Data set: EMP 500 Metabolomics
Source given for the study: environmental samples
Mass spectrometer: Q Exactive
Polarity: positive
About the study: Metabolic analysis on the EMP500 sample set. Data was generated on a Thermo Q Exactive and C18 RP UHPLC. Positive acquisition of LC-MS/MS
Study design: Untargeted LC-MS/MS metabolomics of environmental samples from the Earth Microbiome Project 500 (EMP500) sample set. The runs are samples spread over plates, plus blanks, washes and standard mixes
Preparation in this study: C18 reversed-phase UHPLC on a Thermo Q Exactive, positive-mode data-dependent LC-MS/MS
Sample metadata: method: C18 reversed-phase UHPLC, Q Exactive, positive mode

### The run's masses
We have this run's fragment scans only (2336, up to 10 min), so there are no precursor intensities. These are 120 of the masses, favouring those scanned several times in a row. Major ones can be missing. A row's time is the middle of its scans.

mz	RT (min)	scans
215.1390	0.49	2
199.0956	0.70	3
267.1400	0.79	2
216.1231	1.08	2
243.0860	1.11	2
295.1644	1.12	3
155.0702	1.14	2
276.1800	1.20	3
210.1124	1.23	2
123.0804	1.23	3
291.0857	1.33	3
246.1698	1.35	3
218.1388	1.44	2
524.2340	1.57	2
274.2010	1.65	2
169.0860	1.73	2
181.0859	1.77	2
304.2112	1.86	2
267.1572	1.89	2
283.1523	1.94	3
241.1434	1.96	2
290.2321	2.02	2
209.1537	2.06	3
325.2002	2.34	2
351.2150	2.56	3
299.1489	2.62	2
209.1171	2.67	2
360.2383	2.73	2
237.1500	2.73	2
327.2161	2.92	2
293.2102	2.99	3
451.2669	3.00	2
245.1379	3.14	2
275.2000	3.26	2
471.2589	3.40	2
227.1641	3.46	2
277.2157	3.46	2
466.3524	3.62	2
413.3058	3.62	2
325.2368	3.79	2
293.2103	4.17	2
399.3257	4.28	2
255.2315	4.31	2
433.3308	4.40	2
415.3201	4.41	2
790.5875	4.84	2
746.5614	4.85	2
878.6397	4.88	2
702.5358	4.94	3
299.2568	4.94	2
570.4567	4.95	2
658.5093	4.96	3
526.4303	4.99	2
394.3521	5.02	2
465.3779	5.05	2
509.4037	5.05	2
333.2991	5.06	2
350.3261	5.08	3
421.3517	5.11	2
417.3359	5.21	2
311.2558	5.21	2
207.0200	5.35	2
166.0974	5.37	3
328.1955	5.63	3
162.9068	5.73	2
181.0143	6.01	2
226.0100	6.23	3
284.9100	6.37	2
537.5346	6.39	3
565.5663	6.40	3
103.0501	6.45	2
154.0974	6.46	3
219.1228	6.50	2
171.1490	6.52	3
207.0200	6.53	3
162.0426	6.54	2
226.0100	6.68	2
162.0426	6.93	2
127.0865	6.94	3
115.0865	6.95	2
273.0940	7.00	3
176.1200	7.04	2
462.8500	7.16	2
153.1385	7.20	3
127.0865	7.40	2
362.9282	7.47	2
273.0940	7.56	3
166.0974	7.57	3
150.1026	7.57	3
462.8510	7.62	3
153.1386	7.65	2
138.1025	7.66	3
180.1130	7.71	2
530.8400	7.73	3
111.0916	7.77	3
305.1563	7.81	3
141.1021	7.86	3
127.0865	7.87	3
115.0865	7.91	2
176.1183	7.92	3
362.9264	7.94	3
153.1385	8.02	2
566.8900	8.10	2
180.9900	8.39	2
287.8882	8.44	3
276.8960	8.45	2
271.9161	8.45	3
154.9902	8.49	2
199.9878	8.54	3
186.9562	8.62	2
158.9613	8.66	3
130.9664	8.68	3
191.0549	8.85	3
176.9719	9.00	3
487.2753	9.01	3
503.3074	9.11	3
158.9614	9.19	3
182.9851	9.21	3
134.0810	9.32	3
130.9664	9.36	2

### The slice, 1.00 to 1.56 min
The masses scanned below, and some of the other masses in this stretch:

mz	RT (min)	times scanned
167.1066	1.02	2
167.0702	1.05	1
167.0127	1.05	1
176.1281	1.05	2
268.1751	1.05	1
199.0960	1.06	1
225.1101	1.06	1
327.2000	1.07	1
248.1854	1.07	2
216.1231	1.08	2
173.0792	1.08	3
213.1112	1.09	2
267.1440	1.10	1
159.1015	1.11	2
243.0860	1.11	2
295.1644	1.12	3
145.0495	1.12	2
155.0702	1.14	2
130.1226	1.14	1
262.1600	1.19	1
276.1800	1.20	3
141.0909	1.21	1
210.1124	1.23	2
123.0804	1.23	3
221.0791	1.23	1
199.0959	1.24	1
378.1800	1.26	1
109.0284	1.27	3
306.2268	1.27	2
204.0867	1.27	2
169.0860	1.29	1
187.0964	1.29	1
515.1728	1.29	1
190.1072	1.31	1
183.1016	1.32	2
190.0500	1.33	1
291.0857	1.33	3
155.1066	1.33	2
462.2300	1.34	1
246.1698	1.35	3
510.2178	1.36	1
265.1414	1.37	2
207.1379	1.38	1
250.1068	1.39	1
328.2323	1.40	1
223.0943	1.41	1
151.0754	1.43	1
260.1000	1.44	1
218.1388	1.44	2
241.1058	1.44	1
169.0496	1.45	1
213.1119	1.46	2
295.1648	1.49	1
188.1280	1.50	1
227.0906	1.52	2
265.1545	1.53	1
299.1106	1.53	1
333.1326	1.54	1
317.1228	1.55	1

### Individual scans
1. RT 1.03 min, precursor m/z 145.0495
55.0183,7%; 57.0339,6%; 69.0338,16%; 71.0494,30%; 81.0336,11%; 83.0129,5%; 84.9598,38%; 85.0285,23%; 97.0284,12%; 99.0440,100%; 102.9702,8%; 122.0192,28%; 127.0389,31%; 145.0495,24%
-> Tentative composition C6H9O4+.
Peak assignments: 145.0495: C6H9O4+ (precursor) | 127.0389: C6H7O3+ (loss of H2O) | 99.0440: C5H7O2+ (loss of CH2O2) | 97.0284: C5H5O2+ (loss of CH4O2) | 85.0285: C4H5O2+ (loss of C2H4O2) | 83.0129: C4H3O2+ (loss of C2H6O2) | 81.0336: C5H5O+ (loss of CH2O2 + H2O) | 71.0494: C4H7O+ (loss of C2H2O3) | 69.0338: C4H5O+ (loss of C2H4O3) | 57.0339: C3H5O+ (loss of C3H4O3) | 55.0183: C3H3O+ (loss of C3H6O3)

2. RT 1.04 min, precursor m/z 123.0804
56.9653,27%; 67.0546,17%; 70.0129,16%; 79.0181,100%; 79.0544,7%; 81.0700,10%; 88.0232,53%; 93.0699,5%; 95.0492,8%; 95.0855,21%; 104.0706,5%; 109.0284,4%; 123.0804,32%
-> Ion C8H11O+, likely [M+H]+ of C8H10O; structure open.
Peak assignments: 123.0804: C8H11O+ (precursor) | 95.0855: C7H11+ (loss of CO) | 95.0492: C6H7O+ (loss of C2H4) | 93.0699: C7H9+ (loss of CH2O) | 81.0700: C6H9+ (loss of C2H2O) | 79.0544: C6H7+ (loss of C2H4O) | 79.0181: C5H3O+ (loss of C3H8) | 67.0546: C5H7+ (loss of C3H4O)

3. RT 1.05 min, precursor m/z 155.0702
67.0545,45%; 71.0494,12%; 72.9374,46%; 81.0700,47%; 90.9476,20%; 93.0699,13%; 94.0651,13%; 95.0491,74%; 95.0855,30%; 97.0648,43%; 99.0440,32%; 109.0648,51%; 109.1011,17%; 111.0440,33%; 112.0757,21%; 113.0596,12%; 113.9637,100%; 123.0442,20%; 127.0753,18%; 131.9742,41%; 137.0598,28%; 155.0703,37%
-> Ion formula C8H11O3+; adduct and structure open.
Peak assignments: 155.0703: C8H11O3+ (precursor) | 137.0598: C8H9O2+ (loss of H2O) | 127.0753: C7H11O2+ (loss of CO) | 123.0442: C7H7O2+ (loss of CH4O) | 113.0596: C6H9O2+ (loss of C2H2O) | 111.0440: C6H7O2+ (loss of C2H4O) | 109.0648: C7H9O+ (loss of CH2O2) | 99.0440: C5H7O2+ (loss of C3H4O) | 97.0648: C6H9O+ (loss of C2H2O2) | 95.0491: C6H7O+ (loss of C2H4O2) | 93.0699: C7H9+ (loss of CH2O3) | 81.0700: C6H9+ (loss of C2H2O3) | 71.0494: C4H7O+ (loss of C4H4O2) | 67.0545: C5H7+ (loss of C3H4O3)

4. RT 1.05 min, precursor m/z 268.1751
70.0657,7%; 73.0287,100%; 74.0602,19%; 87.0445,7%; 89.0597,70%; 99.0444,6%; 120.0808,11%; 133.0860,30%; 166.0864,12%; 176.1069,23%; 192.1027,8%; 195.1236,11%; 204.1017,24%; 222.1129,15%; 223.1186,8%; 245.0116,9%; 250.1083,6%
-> Ion C11H26NO6+, likely [M+NH4]+ of C11H22O6; structure open.
Structure candidates for C11H22O6 [M+NH4]+, most likely first: 7% 3-[2-[2-[2-(2-hydroxyethoxy)ethoxy]ethoxy]ethoxy]propanal, O=CCCOCCOCCOCCOCCO | 5% OCCOCCOCCOCCC1OCCO1 (in silico) | 88% none of these
Peak assignments: 223.1186: C9H19O6+ (loss of C2H7N) | 195.1236: C8H19O5+ (loss of C3H7NO) | 166.0864: C9H12NO2+ | 133.0860: C6H13O3+ (loss of C5H13NO3) | 99.0444: C5H7O2+ | 89.0597: C4H9O2+ (loss of C7H17NO4) | 87.0445: C4H7O2+ | 73.0287: C3H5O2+

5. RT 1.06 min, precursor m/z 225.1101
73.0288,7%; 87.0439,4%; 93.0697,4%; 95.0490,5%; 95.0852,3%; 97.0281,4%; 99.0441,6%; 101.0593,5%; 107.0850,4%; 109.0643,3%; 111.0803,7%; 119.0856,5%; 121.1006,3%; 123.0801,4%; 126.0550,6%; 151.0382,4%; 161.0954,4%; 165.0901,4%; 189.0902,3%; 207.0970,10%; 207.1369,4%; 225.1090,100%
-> Tentative composition C10H18NaO4+. This scan alone may not settle the call.
Peak assignments: 225.1090: C10H18NaO4+ (precursor) | 165.0901: C10H13O2+ | 123.0801: C8H11O+ | 121.1006: C9H13+ | 119.0856: C9H11+ | 111.0803: C7H11O+ (loss of C3H7NaO3) | 109.0643: C7H9O+ | 107.0850: C8H11+ | 101.0593: C5H9O2+ (loss of C5H9NaO2) | 99.0441: C5H7O2+ (loss of C5H11NaO2) | 97.0281: C5H5O2+ | 95.0852: C7H11+ (loss of C3H7NaO4) | 95.0490: C6H7O+ | 93.0697: C7H9+ | 87.0439: C4H7O2+ (loss of C6H11NaO2) | 73.0288: C3H5O2+ (loss of C7H13NaO2)

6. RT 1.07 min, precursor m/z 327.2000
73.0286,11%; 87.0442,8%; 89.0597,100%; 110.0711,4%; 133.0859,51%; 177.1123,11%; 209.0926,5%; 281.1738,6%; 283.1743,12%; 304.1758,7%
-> Likely heptaethylene glycol, OCCOCCOCCOCCOCCOCCOCCO (C14H30O8, [M+H]+).
Structure candidates for C14H30O8 [M+H]+, most likely first: 73% heptaethylene glycol, OCCOCCOCCOCCOCCOCCOCCO | 27% none of these
Peak assignments: 283.1743: C12H27O7+ (loss of C2H4O) | 177.1123: C8H17O4+ (loss of C6H14O4) | 133.0859: C6H13O3+ (loss of C8H18O5) | 89.0597: C4H9O2+ | 87.0442: C4H7O2+ | 73.0286: C3H5O2+

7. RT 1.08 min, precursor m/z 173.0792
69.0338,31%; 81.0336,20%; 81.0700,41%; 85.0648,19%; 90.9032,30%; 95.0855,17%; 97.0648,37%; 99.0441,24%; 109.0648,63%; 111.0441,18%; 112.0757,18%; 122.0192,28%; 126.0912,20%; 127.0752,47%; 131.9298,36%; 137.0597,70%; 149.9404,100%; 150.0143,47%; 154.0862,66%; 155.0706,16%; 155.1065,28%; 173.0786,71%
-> Tentative composition C6H14NaO4+. This scan alone may not settle the call. Some main peaks are unassigned, so the spectrum may be mixed.

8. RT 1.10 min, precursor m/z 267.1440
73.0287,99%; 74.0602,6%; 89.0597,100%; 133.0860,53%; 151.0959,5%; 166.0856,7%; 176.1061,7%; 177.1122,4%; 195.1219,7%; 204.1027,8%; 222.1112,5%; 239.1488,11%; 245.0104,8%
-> Ion C11H23O7+, likely [M+H]+ of C11H22O7; structure open. Class: Carboxylic acids and derivatives.
Structure candidates for C11H22O7 [M+H]+, most likely first: 22% O=COCCOCCOCCOCCOCCO (in silico) | 78% none of these
Peak assignments: 239.1488: C10H23O6+ (loss of CO) | 195.1219: C8H19O5+ (loss of C3H4O2) | 177.1122: C8H17O4+ (loss of C3H6O3) | 151.0959: C6H15O4+ (loss of C5H8O3) | 133.0860: C6H13O3+ (loss of C5H10O4) | 89.0597: C4H9O2+ (loss of C7H14O5) | 73.0287: C3H5O2+ (loss of C8H18O5)

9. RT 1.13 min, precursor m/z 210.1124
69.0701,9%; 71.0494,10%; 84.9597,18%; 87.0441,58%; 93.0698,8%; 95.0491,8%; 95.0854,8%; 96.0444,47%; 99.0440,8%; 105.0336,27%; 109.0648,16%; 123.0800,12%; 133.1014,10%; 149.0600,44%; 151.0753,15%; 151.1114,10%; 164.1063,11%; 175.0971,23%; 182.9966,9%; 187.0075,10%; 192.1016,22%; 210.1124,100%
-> Ion C11H16NO3+, likely [M+H]+ of C11H15NO3; structure open.
Peak assignments: 210.1124: C11H16NO3+ (precursor) | 192.1016: C11H14NO2+ (loss of H2O) | 164.1063: C10H14NO+ (loss of CH2O2) | 151.1114: C10H15O+ (loss of CHNO2) | 151.0753: C9H11O2+ (loss of C2H5NO) | 149.0600: C9H9O2+ (loss of C2H7NO) | 133.1014: C10H13+ (loss of CH3NO3) | 123.0800: C8H11O+ (loss of C3H5NO2) | 109.0648: C7H9O+ (loss of C4H7NO2) | 105.0336: C7H5O+ (loss of C4H11NO2) | 99.0440: C5H7O2+ (loss of C6H9NO) | 96.0444: C5H6NO+ (loss of C6H10O2) | 95.0854: C7H11+ (loss of C4H5NO3) | 95.0491: C6H7O+ (loss of C5H9NO2) | 93.0698: C7H9+ (loss of C4H7NO3) | 87.0441: C4H7O2+ (loss of C7H9NO) | 71.0494: C4H7O+ (loss of C7H9NO2) | 69.0701: C5H9+ (loss of C6H7NO3)

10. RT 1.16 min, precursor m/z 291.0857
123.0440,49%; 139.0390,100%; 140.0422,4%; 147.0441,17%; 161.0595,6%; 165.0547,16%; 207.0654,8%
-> C15H14O6, seen as [M+H]+. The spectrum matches epicatechin, c1c(O)cc(O)c2c1OC(c1ccc(O)c(O)c1)C(O)C2 (MSI level 2). The isomer 3`,4,4`,5,7-Pentahydroxyflavan (Oc1cc(O)c2c(c1)OC(c1ccc(O)c(O)c1)CC2O) fits about as well.
Peak assignments: 207.0654: C11H11O4+ (loss of C4H4O2) | 165.0547: C9H9O3+ (loss of C6H6O3) | 161.0595: C10H9O2+ (loss of C5H6O4) | 147.0441: C9H7O2+ (loss of C6H8O4) | 139.0390: C7H7O3+ (loss of C8H8O3) | 123.0440: C7H7O2+ (loss of C8H8O4)

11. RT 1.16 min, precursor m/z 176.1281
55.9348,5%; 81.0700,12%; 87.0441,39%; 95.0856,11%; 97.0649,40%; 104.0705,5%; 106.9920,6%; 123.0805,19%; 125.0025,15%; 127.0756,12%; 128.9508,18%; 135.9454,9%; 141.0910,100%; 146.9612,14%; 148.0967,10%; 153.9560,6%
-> Ion C8H18NO3+, likely [M+NH4]+ of C8H14O3; structure open.
Peak assignments: 141.0910: C8H13O2+ (loss of H2O + NH3) | 127.0756: C7H11O2+ | 123.0805: C8H11O+ (loss of 2 H2O + NH3) | 97.0649: C6H9O+ | 95.0856: C7H11+ | 87.0441: C4H7O2+ (loss of C4H11NO) | 81.0700: C6H9+

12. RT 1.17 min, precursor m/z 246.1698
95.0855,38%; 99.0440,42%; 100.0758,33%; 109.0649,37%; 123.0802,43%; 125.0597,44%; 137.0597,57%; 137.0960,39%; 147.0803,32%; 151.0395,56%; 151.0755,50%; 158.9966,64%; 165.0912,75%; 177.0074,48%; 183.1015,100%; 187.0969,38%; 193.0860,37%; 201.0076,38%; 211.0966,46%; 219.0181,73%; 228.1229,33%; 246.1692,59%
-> Ion formula C12H24NO4+; adduct and structure open.
Peak assignments: 246.1692: C12H24NO4+ (precursor) | 187.0969: C9H15O4+ (loss of C3H9N) | 183.1015: C10H15O3+ | 165.0912: C10H13O2+ | 151.0755: C9H11O2+ | 147.0803: C10H11O+ | 137.0960: C9H13O+ | 125.0597: C7H9O2+ | 123.0802: C8H11O+ | 109.0649: C7H9O+ | 99.0440: C5H7O2+ (loss of C7H17NO2) | 95.0855: C7H11+ (loss of C5H13NO4)

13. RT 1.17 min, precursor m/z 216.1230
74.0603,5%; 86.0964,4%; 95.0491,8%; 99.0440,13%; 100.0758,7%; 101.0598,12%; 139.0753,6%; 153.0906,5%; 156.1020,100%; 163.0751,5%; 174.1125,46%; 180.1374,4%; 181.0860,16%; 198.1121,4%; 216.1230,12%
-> Ion formula C10H18NO4+; adduct and structure open.
Peak assignments: 216.1230: C10H18NO4+ (precursor) | 198.1121: C10H16NO3+ (loss of H2O) | 181.0860: C10H13O3+ (loss of H2O + NH3) | 174.1125: C8H16NO3+ (loss of C2H2O) | 163.0751: C10H11O2+ (loss of 2 H2O + NH3) | 156.1020: C8H14NO2+ (loss of C2H4O2) | 153.0906: C9H13O2+ (loss of CH5NO2) | 139.0753: C8H11O2+ (loss of C2H7NO2) | 101.0598: C5H9O2+ (loss of C5H9NO2) | 100.0758: C5H10NO+ (loss of C5H8O3) | 99.0440: C5H7O2+ (loss of C5H11NO2) | 95.0491: C6H7O+ (loss of C4H11NO3) | 86.0964: C5H12N+ (loss of C5H6O4) | 74.0603: C3H8NO+ (loss of C7H10O3)

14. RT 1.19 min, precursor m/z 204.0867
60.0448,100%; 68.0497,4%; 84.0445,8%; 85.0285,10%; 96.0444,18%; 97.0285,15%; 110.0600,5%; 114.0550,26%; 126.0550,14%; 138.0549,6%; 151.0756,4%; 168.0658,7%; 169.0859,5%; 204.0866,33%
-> Ion formula C8H14NO5+; adduct and structure open.
Peak assignments: 204.0866: C8H14NO5+ (precursor) | 168.0658: C8H10NO3+ (loss of 2 H2O) | 138.0549: C7H8NO2+ | 126.0550: C6H8NO2+ (loss of C2H6O3) | 114.0550: C5H8NO2+ (loss of C3H6O3) | 110.0600: C6H8NO+ (loss of C2H6O4) | 97.0285: C5H5O2+ (loss of C3H9NO3) | 96.0444: C5H6NO+ (loss of C3H8O4) | 85.0285: C4H5O2+ (loss of C4H9NO3) | 84.0445: C4H6NO+ (loss of C4H8O4) | 68.0497: C4H6N+ (loss of C4H8O5) | 60.0448: C2H6NO+ (loss of C6H8O4)

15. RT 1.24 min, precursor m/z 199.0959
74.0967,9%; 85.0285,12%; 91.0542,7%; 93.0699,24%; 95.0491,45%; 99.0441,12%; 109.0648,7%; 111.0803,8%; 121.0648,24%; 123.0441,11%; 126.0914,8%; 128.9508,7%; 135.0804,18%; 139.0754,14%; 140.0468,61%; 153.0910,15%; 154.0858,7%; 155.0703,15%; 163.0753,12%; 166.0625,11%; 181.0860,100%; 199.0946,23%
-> Ion formula C10H15O4+; adduct and structure open.
Peak assignments: 199.0946: C10H15O4+ (precursor) | 181.0860: C10H13O3+ (loss of H2O) | 166.0625: C9H10O3+• | 163.0753: C10H11O2+ (loss of 2 H2O) | 155.0703: C8H11O3+ (loss of C2H4O) | 153.0910: C9H13O2+ (loss of CH2O2) | 140.0468: C7H8O3+• | 139.0754: C8H11O2+ (loss of C2H4O2) | 135.0804: C9H11O+ (loss of CH2O2 + H2O) | 123.0441: C7H7O2+ (loss of C3H8O2) | 121.0648: C8H9O+ (loss of C2H6O3) | 111.0803: C7H11O+ (loss of C3H4O3) | 109.0648: C7H9O+ (loss of C3H6O3) | 99.0441: C5H7O2+ (loss of C5H8O2) | 95.0491: C6H7O+ (loss of C4H8O3) | 93.0699: C7H9+ (loss of C3H6O4) | 91.0542: C7H7+ (loss of C3H8O4) | 85.0285: C4H5O2+ (loss of C6H10O2)

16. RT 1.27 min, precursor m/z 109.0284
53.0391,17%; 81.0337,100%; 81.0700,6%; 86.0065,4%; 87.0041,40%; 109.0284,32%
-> Ion formula C6H5O2+; adduct and structure open.
Structure candidates, most likely first: 27% 1,4-benzoquinone, O=C1C=CC(=O)C=C1 as [M+H]+ | 10% 5-Hydroxymethyl-2-furancarboxaldehyde, O=Cc1ccc(CO)o1 as [M+H-H2O]+ | 6% 1,2-Benzoquinone, O=C1C=CC=CC1=O as [M+H]+ | 57% none of these
Peak assignments: 109.0284: C6H5O2+ (precursor) | 81.0337: C5H5O+ (loss of CO) | 53.0391: C4H5+ (loss of C2O2)

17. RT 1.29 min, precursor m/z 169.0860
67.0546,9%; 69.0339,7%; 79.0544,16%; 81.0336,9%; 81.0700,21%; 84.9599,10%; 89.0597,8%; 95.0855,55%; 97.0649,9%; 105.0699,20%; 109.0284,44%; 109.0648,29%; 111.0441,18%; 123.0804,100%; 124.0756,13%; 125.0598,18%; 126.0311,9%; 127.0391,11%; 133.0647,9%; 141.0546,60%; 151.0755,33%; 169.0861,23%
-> Ion formula C9H13O3+; adduct and structure open.
Peak assignments: 169.0861: C9H13O3+ (precursor) | 151.0755: C9H11O2+ (loss of H2O) | 141.0546: C7H9O3+ (loss of C2H4) | 133.0647: C9H9O+ (loss of 2 H2O) | 127.0391: C6H7O3+ (loss of C3H6) | 125.0598: C7H9O2+ (loss of C2H4O) | 123.0804: C8H11O+ (loss of CH2O2) | 111.0441: C6H7O2+ (loss of C3H6O) | 109.0648: C7H9O+ (loss of C2H4O2) | 109.0284: C6H5O2+ (loss of C3H8O) | 105.0699: C8H9+ (loss of CH2O2 + H2O) | 97.0649: C6H9O+ (loss of C3H4O2) | 95.0855: C7H11+ (loss of C2H2O3) | 89.0597: C4H9O2+ (loss of C5H4O) | 81.0700: C6H9+ (loss of C3H4O3) | 81.0336: C5H5O+ (loss of C4H8O2) | 79.0544: C6H7+ (loss of C3H6O3) | 69.0339: C4H5O+ (loss of C5H8O2) | 67.0546: C5H7+ (loss of C4H6O3)

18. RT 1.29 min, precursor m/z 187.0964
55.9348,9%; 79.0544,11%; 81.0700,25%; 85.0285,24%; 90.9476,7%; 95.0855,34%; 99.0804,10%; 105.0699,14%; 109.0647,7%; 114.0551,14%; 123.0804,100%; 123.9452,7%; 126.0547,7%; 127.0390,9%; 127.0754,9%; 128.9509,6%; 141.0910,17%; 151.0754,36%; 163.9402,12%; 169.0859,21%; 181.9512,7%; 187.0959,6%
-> Ion formula C9H15O4+; adduct and structure open.
Peak assignments: 187.0959: C9H15O4+ (precursor) | 169.0859: C9H13O3+ (loss of H2O) | 151.0754: C9H11O2+ (loss of 2 H2O) | 141.0910: C8H13O2+ (loss of CH2O2) | 127.0754: C7H11O2+ (loss of C2H4O2) | 127.0390: C6H7O3+ (loss of C3H8O) | 123.0804: C8H11O+ (loss of CH2O2 + H2O) | 109.0647: C7H9O+ (loss of C2H6O3) | 105.0699: C8H9+ | 99.0804: C6H11O+ (loss of C3H4O3) | 95.0855: C7H11+ (loss of C2H4O4) | 85.0285: C4H5O2+ (loss of C5H10O2) | 81.0700: C6H9+ (loss of C3H6O4) | 79.0544: C6H7+ (loss of C3H8O4)

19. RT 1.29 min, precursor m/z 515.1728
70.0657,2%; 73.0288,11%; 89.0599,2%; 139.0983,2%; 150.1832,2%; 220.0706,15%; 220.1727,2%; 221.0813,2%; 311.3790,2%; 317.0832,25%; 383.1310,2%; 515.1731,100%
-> Ion C21H32NaO13+, likely [M+Na]+ of C21H32O13; structure open. Class: Organooxygen compounds.
Peak assignments: 515.1731: C21H32NaO13+ (precursor) | 383.1310: C16H24NaO9+ (loss of C5H8O4) | 317.0832: C11H18NaO9+ (loss of C10H14O4) | 221.0813: C12H13O4+ | 220.0706: C10H13NaO4+• | 89.0599: C4H9O2+ | 73.0288: C3H5O2+

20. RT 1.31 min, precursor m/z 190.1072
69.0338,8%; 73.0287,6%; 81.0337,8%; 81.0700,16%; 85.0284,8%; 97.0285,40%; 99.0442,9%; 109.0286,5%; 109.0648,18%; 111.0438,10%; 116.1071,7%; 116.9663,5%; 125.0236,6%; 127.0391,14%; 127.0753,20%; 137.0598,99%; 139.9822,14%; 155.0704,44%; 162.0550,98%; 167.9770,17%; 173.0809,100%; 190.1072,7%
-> Ion C8H16NO4+, likely [M+NH4]+ of C8H12O4; structure open.
Peak assignments: 190.1072: C8H16NO4+ (precursor) | 173.0809: C8H13O4+ (loss of NH3) | 155.0704: C8H11O3+ (loss of H2O + NH3) | 137.0598: C8H9O2+ (loss of 2 H2O + NH3) | 127.0753: C7H11O2+ (loss of CH5NO2) | 127.0391: C6H7O3+ | 111.0438: C6H7O2+ | 109.0648: C7H9O+ | 109.0286: C6H5O2+ | 99.0442: C5H7O2+ (loss of C3H9NO2) | 97.0285: C5H5O2+ | 85.0284: C4H5O2+ (loss of C4H11NO2) | 81.0700: C6H9+ (loss of C2H7NO4) | 81.0337: C5H5O+ | 73.0287: C3H5O2+ (loss of C5H11NO2) | 69.0338: C4H5O+ (loss of C4H11NO3)

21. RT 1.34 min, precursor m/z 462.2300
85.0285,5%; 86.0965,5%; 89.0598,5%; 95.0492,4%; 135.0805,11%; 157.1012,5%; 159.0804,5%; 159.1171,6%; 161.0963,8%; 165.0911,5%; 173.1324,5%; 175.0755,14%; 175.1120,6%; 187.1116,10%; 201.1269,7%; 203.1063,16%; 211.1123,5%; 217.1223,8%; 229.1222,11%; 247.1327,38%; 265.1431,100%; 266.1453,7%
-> Ion C21H36NO10+, likely [M+NH4]+ of C21H32O10; structure open. Class: Prenol lipids.
Structure candidates for C21H32O10 [M+NH4]+, most likely first: 28% dihydrophaseic acid 4-O-glucoside, CC(C=CC1(O)C2(C)COC1(C)CC(OC1OC(CO)C(O)C(O)C1O)C2)=CC(=O)O | 5% CC1C2(OC3OC(CO)C(O)C(O)C3O)CC34CC(=O)OC3(CC(O)C4C)C1(C)CO2 | 67% none of these
Peak assignments: 265.1431: C15H21O4+ (loss of C6H15NO6) | 247.1327: C15H19O3+ | 229.1222: C15H17O2+ | 217.1223: C14H17O2+ | 211.1123: C15H15O+ | 203.1063: C13H15O2+ | 201.1269: C14H17O+ | 187.1116: C13H15O+ | 175.1120: C12H15O+ | 175.0755: C11H11O2+ | 173.1324: C13H17+ | 165.0911: C10H13O2+ | 161.0963: C11H13O+ | 159.1171: C12H15+ | 159.0804: C11H11O+ | 157.1012: C12H13+ | 135.0805: C9H11O+ | 95.0492: C6H7O+ | 89.0598: C4H9O2+ | 85.0285: C4H5O2+

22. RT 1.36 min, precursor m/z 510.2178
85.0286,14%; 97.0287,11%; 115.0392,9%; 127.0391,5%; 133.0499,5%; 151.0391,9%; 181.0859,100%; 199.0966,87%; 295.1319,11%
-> Elutes with scan 19, and the two masses fit one molecule, C21H32O13, as [M+Na]+ there and [M+NH4]+ here. So this ion is probably C21H36NO13+.
Peak assignments: 199.0966: C10H15O4+ | 181.0859: C10H13O3+ | 151.0391: C8H7O3+ | 133.0499: C5H9O4+ | 127.0391: C6H7O3+ | 115.0392: C5H7O3+ | 97.0287: C5H5O2+ | 85.0286: C4H5O2+

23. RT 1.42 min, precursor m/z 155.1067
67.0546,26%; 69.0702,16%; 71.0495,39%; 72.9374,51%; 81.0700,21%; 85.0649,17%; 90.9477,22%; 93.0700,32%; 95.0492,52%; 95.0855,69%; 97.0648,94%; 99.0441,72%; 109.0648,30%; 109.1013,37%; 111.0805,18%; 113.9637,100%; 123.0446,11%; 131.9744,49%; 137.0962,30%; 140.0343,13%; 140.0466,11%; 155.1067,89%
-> Ion formula C9H15O2+; adduct and structure open. May be an in-source fragment.
Peak assignments: 155.1067: C9H15O2+ (precursor) | 137.0962: C9H13O+ (loss of H2O) | 111.0805: C7H11O+ (loss of C2H4O) | 109.1013: C8H13+ (loss of CH2O2) | 109.0648: C7H9O+ (loss of C2H6O) | 99.0441: C5H7O2+ (loss of C4H8) | 97.0648: C6H9O+ (loss of C3H6O) | 95.0855: C7H11+ (loss of C2H4O2) | 95.0492: C6H7O+ (loss of C3H8O) | 93.0700: C7H9+ (loss of C2H6O2) | 85.0649: C5H9O+ (loss of C4H6O) | 81.0700: C6H9+ (loss of C3H6O2) | 71.0495: C4H7O+ (loss of C5H8O) | 69.0702: C5H9+ (loss of C4H6O2) | 67.0546: C5H7+ (loss of C4H8O2)

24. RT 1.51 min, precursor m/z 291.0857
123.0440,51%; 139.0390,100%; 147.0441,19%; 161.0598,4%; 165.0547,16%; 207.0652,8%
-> Putatively epicatechin (C15H14O6, [M+H]+): Oc1cc(O)c2c(c1)OC(c1ccc(O)c(O)c1)C(O)C2 Alternative with the same formula: 3`,4,4`,5,7-Pentahydroxyflavan (Oc1cc(O)c2c(c1)OC(c1ccc(O)c(O)c1)CC2O).
Peak assignments: 207.0652: C11H11O4+ (loss of C4H4O2) | 165.0547: C9H9O3+ (loss of C6H6O3) | 161.0598: C10H9O2+ (loss of C5H6O4) | 147.0441: C9H7O2+ (loss of C6H8O4) | 139.0390: C7H7O3+ (loss of C8H8O3) | 123.0440: C7H7O2+ (loss of C8H8O4)

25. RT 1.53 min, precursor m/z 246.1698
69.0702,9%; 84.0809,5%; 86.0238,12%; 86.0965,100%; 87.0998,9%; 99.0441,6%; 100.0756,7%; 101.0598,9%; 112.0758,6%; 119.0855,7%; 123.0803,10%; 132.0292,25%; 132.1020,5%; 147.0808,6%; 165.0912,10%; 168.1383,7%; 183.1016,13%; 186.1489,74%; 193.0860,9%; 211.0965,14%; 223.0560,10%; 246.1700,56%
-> Ion formula C12H24NO4+; adduct and structure open. Class: Carboxylic acids and derivatives.
Peak assignments: 246.1700: C12H24NO4+ (precursor) | 186.1489: C10H20NO2+ (loss of C2H4O2) | 183.1016: C10H15O3+ | 168.1383: C10H18NO+ (loss of C2H6O3) | 165.0912: C10H13O2+ | 147.0808: C10H11O+ | 132.1020: C6H14NO2+ (loss of C6H10O2) | 132.0292: C4H6NO4+ (loss of C8H18) | 123.0803: C8H11O+ | 119.0855: C9H11+ | 112.0758: C6H10NO+ (loss of C6H14O3) | 101.0598: C5H9O2+ (loss of C7H15NO2) | 100.0756: C5H10NO+ (loss of C7H14O3) | 99.0441: C5H7O2+ (loss of C7H17NO2) | 86.0965: C5H12N+ (loss of C7H12O4) | 86.0238: C3H4NO2+ (loss of C9H20O2) | 84.0809: C5H10N+ (loss of C7H14O4) | 69.0702: C5H9+ (loss of C7H15NO4)

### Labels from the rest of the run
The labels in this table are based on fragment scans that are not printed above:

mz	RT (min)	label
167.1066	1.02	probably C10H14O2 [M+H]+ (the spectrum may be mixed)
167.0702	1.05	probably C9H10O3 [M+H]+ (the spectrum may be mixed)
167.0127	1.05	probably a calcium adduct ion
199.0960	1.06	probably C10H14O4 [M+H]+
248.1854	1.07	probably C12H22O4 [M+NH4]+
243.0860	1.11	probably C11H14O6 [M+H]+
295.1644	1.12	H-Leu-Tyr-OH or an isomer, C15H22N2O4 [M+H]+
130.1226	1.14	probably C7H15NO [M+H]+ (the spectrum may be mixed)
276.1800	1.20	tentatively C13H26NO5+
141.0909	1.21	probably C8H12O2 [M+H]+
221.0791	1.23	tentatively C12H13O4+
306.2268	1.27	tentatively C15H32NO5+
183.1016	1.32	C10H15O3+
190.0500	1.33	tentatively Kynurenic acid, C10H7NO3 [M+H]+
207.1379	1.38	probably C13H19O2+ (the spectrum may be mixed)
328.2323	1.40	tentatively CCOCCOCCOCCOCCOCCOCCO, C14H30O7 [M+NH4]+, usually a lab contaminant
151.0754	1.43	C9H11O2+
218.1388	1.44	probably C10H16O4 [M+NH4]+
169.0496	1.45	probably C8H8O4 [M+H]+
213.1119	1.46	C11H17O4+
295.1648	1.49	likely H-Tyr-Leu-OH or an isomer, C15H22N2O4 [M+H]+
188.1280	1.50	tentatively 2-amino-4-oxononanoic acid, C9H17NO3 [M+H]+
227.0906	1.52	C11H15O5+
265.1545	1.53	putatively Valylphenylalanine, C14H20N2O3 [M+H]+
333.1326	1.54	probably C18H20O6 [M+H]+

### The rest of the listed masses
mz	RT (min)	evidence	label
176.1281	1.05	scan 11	probably C8H14O3 [M+NH4]+
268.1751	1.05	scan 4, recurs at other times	probably C11H22O6 [M+NH4]+ (perhaps background, or a peak's tail)
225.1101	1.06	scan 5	tentatively C10H18NaO4+
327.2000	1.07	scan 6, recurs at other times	likely heptaethylene glycol, C14H30O8 [M+H]+, usually a lab contaminant (perhaps background, or a peak's tail)
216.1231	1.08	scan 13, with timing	probably [M+NH4]+ of the molecule that gives 199.0960 (C10H14O4)
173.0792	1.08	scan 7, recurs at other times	tentatively C6H14NaO4+ (the spectrum may be mixed) (perhaps background, or a peak's tail)
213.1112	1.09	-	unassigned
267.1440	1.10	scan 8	probably C11H22O7 [M+H]+
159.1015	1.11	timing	probably [M+H]+ of the molecule that gives 176.1281 (C8H14O3)
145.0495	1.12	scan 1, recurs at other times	tentatively C6H9O4+ (perhaps background, or a peak's tail)
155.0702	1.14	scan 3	C8H11O3+
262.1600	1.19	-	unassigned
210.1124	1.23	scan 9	probably C11H15NO3 [M+H]+
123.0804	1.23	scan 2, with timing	probably [M+H-H2O]+ of the molecule that gives 141.0909 (C8H12O2)
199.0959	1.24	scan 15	C10H15O4+
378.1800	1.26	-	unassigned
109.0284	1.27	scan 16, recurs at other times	C6H5O2+ (perhaps background, or a peak's tail)
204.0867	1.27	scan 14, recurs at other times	C8H14NO5+ (perhaps background, or a peak's tail)
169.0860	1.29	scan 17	C9H13O3+
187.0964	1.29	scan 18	C9H15O4+
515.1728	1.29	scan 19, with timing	probably [M+Na]+ of the molecule that gives 510.2178 (C21H32O13)
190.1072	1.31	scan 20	probably C8H12O4 [M+NH4]+
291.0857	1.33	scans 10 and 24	putatively epicatechin or an isomer, C15H14O6 [M+H]+
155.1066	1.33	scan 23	C9H15O2+
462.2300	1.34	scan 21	probably C21H32O10 [M+NH4]+
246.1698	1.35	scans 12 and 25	C12H24NO4+
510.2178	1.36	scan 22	probably C21H32O13 [M+NH4]+
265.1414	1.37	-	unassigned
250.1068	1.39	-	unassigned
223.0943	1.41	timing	probably [M+Na]+ of the molecule that gives 218.1388 (C10H16O4)
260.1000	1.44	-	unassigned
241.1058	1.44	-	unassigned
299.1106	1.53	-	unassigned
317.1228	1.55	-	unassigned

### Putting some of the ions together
- At 1.05 min, 2 masses probably come from one molecule, C8H14O3: 176.1281 [M+NH4]+ and 159.1015 [M+H]+.
- At 1.06 min, 2 masses probably come from one molecule, C10H14O4: 199.0960 [M+H]+ and 216.1231 [M+NH4]+.
- At 1.21 min, 2 masses probably come from one molecule, C8H12O2: 141.0909 [M+H]+ and 123.0804 [M+H-H2O]+.
- At 1.36 min, 2 masses probably come from one molecule, C21H32O13: 510.2178 [M+NH4]+ and 515.1728 [M+Na]+.
- At 1.44 min, 2 masses probably come from one molecule, C10H16O4: 218.1388 [M+NH4]+ and 223.0943 [M+Na]+.